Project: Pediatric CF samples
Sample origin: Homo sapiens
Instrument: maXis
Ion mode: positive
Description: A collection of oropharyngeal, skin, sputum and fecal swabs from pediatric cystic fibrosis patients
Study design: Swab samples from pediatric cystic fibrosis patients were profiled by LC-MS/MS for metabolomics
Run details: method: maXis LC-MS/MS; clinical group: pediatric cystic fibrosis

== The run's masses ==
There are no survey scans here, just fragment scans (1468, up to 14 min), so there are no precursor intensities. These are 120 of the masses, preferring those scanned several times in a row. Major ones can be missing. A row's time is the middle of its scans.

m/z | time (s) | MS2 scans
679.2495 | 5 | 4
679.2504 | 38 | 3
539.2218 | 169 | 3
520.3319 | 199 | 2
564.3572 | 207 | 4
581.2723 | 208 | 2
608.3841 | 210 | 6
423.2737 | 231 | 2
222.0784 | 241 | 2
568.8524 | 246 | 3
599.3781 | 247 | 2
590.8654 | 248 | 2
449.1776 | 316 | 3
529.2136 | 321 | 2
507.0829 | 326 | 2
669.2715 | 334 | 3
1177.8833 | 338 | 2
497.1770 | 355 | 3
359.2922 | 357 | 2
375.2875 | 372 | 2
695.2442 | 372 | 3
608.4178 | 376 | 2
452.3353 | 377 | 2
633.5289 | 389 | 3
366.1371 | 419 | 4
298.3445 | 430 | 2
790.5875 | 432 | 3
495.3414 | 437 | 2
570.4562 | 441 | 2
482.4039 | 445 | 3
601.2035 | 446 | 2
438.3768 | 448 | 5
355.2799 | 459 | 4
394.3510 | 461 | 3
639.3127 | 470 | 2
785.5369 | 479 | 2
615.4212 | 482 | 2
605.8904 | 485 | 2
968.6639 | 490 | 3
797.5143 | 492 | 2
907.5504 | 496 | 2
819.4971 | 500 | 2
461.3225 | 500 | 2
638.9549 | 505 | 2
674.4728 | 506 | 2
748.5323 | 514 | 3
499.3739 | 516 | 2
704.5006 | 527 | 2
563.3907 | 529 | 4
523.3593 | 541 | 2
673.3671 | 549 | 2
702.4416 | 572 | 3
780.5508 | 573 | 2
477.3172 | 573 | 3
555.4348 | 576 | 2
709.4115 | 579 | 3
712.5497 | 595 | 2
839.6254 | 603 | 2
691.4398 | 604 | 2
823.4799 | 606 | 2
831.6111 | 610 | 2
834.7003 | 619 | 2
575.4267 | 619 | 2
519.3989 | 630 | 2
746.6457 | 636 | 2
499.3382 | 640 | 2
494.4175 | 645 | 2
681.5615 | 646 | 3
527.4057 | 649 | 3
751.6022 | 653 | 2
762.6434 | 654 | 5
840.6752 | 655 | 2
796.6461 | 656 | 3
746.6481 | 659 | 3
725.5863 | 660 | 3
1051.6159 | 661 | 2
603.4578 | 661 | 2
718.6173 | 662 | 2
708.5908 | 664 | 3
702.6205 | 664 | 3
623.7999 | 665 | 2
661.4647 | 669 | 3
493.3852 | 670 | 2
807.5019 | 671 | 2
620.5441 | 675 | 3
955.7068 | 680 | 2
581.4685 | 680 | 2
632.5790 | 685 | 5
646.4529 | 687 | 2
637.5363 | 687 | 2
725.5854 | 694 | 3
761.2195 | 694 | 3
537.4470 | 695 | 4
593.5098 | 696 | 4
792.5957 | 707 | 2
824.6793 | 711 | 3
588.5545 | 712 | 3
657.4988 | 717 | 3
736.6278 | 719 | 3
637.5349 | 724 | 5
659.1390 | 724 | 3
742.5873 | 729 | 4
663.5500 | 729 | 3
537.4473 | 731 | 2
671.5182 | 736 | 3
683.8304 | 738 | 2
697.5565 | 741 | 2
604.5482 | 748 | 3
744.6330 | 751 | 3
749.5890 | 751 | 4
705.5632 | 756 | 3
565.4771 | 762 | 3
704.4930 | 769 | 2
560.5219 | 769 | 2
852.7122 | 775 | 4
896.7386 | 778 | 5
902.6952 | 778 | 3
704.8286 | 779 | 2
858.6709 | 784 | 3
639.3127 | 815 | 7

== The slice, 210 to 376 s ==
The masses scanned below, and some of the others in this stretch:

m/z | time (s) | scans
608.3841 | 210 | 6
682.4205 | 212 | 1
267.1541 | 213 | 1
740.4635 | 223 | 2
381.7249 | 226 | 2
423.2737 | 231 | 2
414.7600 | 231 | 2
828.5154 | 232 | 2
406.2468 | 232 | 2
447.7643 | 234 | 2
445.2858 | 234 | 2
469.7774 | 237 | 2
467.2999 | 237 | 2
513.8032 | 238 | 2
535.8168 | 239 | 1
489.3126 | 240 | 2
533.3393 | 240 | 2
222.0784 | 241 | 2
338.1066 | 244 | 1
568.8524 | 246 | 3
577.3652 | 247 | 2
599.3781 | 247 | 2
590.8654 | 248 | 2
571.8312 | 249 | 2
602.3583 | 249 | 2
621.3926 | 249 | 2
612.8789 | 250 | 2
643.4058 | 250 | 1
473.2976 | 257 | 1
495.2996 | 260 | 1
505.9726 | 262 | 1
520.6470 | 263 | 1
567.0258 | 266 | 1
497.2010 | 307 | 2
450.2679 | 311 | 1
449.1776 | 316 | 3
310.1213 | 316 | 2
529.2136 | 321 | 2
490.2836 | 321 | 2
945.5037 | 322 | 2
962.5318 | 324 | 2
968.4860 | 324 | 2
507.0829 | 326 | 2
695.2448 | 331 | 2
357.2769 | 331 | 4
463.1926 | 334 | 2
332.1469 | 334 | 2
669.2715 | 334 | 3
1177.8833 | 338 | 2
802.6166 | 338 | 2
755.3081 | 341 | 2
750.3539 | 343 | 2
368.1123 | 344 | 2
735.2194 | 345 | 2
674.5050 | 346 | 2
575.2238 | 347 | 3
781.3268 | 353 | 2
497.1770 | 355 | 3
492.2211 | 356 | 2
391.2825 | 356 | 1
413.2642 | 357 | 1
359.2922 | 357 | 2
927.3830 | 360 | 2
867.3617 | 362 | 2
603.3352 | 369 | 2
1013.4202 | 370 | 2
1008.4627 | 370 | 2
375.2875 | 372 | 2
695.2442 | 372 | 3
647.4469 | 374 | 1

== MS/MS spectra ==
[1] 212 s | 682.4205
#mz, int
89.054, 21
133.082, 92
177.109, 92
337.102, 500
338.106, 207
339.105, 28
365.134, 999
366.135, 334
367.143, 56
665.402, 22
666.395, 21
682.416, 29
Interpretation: Ion formula probably C29H64NO16+. The call may need more than this one scan.

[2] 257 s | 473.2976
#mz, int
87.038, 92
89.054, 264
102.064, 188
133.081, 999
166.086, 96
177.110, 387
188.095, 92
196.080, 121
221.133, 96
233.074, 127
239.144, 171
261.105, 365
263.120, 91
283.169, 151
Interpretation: Fragments with one fitting formula: 166.086 C9H12NO2+. No confident formula. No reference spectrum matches.

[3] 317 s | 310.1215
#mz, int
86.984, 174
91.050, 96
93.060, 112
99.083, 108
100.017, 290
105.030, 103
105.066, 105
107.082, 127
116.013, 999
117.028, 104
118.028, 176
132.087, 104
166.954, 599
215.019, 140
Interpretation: No confident formula. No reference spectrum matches.

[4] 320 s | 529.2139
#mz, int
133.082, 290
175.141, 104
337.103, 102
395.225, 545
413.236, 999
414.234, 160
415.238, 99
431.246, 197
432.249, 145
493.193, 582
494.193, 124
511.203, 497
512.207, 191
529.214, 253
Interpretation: Losses from the precursor: H2O to 511.203, 2 H2O to 493.193. No confident formula. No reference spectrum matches.

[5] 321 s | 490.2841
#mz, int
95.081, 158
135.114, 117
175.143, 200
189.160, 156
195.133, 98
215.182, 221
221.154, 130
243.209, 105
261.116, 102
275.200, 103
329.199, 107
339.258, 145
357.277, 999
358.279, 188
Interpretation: Ion formula probably C24H44NO7S+. This scan alone may not settle the call. Some main peaks are unassigned, so the spectrum may be mixed.

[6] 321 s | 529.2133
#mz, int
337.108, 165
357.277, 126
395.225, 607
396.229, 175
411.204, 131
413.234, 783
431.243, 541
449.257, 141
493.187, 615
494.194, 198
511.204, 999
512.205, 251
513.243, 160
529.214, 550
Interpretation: Losses from the precursor: H2O to 511.204, SO3 to 449.257. No confident formula. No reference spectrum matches.

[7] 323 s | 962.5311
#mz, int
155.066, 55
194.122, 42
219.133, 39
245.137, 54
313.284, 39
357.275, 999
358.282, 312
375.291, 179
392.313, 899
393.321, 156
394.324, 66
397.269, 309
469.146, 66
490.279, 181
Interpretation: Ion formula probably C48H84NO14S2+. Another ion of the same compound would help confirm this.

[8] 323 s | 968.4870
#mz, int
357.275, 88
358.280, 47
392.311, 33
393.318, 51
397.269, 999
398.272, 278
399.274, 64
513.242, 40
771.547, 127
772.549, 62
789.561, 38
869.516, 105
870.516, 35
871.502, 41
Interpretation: Ion formula probably C48H80NaO14S2+. What was isolated is the M+1 isotope of that ion.

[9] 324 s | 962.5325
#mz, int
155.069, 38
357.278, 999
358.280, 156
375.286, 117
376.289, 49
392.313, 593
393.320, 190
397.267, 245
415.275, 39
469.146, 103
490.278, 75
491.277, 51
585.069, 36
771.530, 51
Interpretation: Ion formula probably C48H84NO14S2+. Another ion of the same compound would help confirm this.
Peak formulas, by exact mass:
m/z 357.278 C24H37O2+
m/z 392.313 C24H42NO3+
m/z 393.320 C21H45O6+

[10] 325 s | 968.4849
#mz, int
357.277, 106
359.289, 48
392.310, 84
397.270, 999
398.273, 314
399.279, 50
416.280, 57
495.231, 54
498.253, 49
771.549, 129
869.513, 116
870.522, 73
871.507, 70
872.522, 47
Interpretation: Composition C48H80NaO14S2+; not identified further. What was isolated is the M+1 isotope of that ion.

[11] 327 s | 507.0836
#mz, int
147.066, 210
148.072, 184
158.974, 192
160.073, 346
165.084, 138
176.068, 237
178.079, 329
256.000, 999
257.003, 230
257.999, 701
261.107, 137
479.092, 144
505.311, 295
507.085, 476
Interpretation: No confident formula. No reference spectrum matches.

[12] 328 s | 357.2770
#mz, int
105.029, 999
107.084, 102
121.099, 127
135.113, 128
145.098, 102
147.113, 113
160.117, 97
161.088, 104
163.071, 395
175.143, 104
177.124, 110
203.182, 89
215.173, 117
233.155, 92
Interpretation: Ion formula probably C24H37O2+. This scan alone may not settle the call. Some main peaks are unassigned, so the spectrum may be mixed.

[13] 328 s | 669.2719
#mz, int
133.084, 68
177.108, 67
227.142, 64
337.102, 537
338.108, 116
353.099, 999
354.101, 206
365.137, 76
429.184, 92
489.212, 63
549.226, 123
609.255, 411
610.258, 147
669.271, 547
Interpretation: Ion formula probably C30H46NaO15+.
Peak formulas, by exact mass:
m/z 227.142 C16H19O+
m/z 365.137 C22H21O5+
m/z 609.255 C30H41O13+
m/z 669.271 precursor

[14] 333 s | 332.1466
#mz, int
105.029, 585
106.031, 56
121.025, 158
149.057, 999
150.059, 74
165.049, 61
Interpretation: Composition C18H22NO5+; not identified further. This scan alone may not settle the call. Some main peaks are unassigned, so the spectrum may be mixed.

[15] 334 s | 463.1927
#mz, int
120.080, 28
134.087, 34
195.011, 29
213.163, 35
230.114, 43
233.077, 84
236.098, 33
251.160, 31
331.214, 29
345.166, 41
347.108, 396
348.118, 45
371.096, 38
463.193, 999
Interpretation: Fragments with one fitting formula: 120.080 C8H10N+. No confident formula. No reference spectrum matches.

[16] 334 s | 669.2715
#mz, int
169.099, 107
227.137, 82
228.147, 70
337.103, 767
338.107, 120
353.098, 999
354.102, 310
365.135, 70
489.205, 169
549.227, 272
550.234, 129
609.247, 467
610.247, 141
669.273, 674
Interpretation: Ion formula probably C30H46NaO15+.
Peak formulas, by exact mass:
m/z 549.227 C26H38NaO11+
m/z 609.247 C28H42NaO13+ (C2H4O2 lost)
m/z 669.273 precursor

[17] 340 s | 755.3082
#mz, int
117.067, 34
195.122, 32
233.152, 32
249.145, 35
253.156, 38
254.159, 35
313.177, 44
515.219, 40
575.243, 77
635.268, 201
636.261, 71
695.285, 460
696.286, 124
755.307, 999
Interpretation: Ion formula probably C34H52NaO17+.
Peak formulas, by exact mass:
m/z 195.122 C8H19O5+
m/z 233.152 C15H21O2+
m/z 249.145 C13H22NaO3+
m/z 253.156 C16H22NaO+
m/z 313.177 C18H26NaO3+
m/z 575.243 C28H40NaO11+
m/z 695.285 C32H48NaO15+ (C2H4O2 lost)
m/z 755.307 precursor

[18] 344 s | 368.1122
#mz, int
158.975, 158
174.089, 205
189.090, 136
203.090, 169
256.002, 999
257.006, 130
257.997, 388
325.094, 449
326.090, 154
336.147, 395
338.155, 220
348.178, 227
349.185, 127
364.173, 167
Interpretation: No confident formula. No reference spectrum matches.

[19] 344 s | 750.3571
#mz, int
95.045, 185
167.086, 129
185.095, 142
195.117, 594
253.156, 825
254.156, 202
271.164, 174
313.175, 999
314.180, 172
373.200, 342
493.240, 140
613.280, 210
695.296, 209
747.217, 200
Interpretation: Fragments with one fitting formula: 167.086 C13H11+. No confident formula. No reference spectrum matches.

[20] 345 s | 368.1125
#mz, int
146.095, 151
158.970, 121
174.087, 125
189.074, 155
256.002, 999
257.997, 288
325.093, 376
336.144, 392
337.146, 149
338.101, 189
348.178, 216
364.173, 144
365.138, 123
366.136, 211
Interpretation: Losses from the precursor: CH2O to 338.101. Fragments with one fitting formula: 174.087 C6H12N3O3+. No confident formula. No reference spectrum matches.

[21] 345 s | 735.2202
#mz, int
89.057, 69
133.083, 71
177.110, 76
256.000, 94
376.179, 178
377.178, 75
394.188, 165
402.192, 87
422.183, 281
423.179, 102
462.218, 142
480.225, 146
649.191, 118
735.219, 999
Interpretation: No confident formula. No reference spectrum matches.

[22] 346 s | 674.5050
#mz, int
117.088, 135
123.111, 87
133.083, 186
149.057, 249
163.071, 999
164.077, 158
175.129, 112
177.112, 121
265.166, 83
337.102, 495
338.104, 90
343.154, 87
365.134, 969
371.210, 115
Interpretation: No confident formula. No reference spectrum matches.

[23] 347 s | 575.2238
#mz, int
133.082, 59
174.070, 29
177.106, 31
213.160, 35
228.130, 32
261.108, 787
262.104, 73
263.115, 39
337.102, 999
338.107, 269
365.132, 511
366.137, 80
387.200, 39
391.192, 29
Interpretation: Likely formula C31H36O9 ([M+Na]+, ion C31H36NaO9+).
Peak formulas, by exact mass:
m/z 261.108 C13H18NaO4+
m/z 337.102 C18H18NaO5+

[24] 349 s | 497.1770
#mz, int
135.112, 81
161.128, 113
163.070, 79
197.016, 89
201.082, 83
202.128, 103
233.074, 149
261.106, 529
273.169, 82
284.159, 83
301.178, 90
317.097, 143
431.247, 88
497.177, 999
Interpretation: Ion formula probably C25H30NaO9+. This scan alone may not settle the call.

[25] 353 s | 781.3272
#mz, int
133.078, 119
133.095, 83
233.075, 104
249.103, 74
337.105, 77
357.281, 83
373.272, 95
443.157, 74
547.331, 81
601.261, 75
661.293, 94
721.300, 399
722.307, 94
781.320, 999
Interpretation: Ion formula probably C36H54NaO17+. This scan alone may not settle the call.

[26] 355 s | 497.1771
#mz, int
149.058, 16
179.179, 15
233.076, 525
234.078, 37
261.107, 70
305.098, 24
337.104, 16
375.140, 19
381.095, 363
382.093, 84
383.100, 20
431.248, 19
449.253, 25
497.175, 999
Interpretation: Ion formula probably C25H30NaO9+. This scan alone may not settle the call.

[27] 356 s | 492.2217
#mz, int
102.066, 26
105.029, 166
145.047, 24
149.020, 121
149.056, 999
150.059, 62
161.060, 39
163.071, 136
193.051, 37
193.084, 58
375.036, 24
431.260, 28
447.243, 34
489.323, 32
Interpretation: Ion formula probably C26H30N5O5+. Another ion of the same compound would help confirm this.

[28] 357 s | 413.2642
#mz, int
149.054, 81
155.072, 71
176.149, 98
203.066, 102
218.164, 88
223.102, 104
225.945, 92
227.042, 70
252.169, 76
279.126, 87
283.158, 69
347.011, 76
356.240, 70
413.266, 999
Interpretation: Ion formula probably C24H38NaO4+. This scan alone may not settle the call.

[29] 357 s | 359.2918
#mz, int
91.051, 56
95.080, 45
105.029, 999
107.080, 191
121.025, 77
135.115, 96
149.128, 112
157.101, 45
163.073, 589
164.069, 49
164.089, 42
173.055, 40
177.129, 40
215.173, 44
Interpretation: Ion formula probably C24H39O2+. Some main peaks are unassigned, so the spectrum may be mixed.

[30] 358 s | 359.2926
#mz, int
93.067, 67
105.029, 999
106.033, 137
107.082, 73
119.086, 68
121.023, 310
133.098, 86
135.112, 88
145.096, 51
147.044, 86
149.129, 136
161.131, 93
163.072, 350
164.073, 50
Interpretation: Ion formula probably C24H39O2+. Some main peaks are unassigned, so the spectrum may be mixed.

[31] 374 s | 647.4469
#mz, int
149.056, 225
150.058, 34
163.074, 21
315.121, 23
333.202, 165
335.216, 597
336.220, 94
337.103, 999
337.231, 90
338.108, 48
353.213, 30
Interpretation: Composition C36H64NaO8+; not identified further.

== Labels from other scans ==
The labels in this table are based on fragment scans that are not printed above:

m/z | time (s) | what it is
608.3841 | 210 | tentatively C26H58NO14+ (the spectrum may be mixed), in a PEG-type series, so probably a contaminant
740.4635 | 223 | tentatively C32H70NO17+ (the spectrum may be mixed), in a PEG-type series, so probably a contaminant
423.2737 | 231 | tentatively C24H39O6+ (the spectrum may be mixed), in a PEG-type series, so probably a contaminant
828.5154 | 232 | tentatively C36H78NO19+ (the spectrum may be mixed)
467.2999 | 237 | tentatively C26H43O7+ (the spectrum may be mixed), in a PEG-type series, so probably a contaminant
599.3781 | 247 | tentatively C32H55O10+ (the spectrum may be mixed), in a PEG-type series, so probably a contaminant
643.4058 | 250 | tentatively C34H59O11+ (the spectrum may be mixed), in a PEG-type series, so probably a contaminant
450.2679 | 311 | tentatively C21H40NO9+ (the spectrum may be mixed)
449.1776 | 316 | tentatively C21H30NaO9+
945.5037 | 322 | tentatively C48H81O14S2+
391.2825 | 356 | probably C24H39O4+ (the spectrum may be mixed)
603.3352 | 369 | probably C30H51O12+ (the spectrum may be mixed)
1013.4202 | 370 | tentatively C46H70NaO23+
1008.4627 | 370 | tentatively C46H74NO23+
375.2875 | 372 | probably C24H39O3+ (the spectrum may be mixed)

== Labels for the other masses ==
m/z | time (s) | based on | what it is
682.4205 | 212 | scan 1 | tentatively C29H64NO16+
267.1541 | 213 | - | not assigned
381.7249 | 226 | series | probably a PEG-type polymer or detergent, one of a series 44.026 Da apart in neutral mass
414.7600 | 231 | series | probably a PEG-type polymer or detergent, one of a series 44.026 Da apart in neutral mass
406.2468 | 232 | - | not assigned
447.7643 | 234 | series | probably a PEG-type polymer or detergent, one of a series 44.026 Da apart in neutral mass
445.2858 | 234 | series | probably a PEG-type polymer or detergent, one of a series 44.026 Da apart in neutral mass
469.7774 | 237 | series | probably a PEG-type polymer or detergent, one of a series 44.026 Da apart in neutral mass
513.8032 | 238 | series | probably a PEG-type polymer or detergent, one of a series 44.026 Da apart in neutral mass
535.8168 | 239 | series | probably a PEG-type polymer or detergent, one of a series 44.026 Da apart in neutral mass
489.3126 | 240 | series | probably a PEG-type polymer or detergent, one of a series 44.026 Da apart in neutral mass
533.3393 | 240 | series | probably a PEG-type polymer or detergent, one of a series 44.026 Da apart in neutral mass
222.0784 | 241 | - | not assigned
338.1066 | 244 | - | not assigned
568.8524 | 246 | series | probably a PEG-type polymer or detergent, one of a series 44.026 Da apart in neutral mass
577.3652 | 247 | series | probably a PEG-type polymer or detergent, one of a series 44.026 Da apart in neutral mass
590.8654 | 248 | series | probably a PEG-type polymer or detergent, one of a series 44.026 Da apart in neutral mass
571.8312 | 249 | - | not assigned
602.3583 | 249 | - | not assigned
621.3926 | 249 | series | probably a PEG-type polymer or detergent, one of a series 44.026 Da apart in neutral mass
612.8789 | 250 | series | probably a PEG-type polymer or detergent, one of a series 44.026 Da apart in neutral mass
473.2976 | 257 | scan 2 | not assigned
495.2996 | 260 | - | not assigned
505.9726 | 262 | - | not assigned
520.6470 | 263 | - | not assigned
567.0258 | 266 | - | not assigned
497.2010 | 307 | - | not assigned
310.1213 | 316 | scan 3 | not assigned
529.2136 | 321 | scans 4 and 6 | not assigned
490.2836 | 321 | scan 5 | tentatively C24H44NO7S+ (the spectrum may be mixed)
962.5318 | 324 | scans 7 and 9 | tentatively C48H84NO14S2+
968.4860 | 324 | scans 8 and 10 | perhaps an isotope peak of C48H80NaO14S2+
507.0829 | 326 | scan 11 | not assigned
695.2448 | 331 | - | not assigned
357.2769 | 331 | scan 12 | tentatively C24H37O2+ (the spectrum may be mixed)
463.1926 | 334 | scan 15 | not assigned
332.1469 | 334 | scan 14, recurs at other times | probably C18H22NO5+ (the spectrum may be mixed) (perhaps background, or a peak's tail)
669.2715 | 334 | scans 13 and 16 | tentatively C30H46NaO15+
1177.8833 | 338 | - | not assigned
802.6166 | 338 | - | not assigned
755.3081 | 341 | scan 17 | tentatively C34H52NaO17+
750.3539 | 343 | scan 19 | not assigned
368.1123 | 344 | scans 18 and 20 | not assigned
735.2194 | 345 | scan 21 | not assigned
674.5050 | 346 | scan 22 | not assigned
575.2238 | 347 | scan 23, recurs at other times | probably C31H36O9 [M+Na]+ (perhaps background, or a peak's tail)
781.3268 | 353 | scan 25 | tentatively C36H54NaO17+
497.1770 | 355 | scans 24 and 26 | tentatively C25H30NaO9+
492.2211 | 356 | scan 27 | tentatively C26H30N5O5+
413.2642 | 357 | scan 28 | tentatively C24H38NaO4+
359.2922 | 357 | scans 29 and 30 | tentatively C24H39O2+ (the spectrum may be mixed)
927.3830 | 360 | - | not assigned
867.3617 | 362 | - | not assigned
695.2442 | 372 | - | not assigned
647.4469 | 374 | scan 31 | probably C36H64NaO8+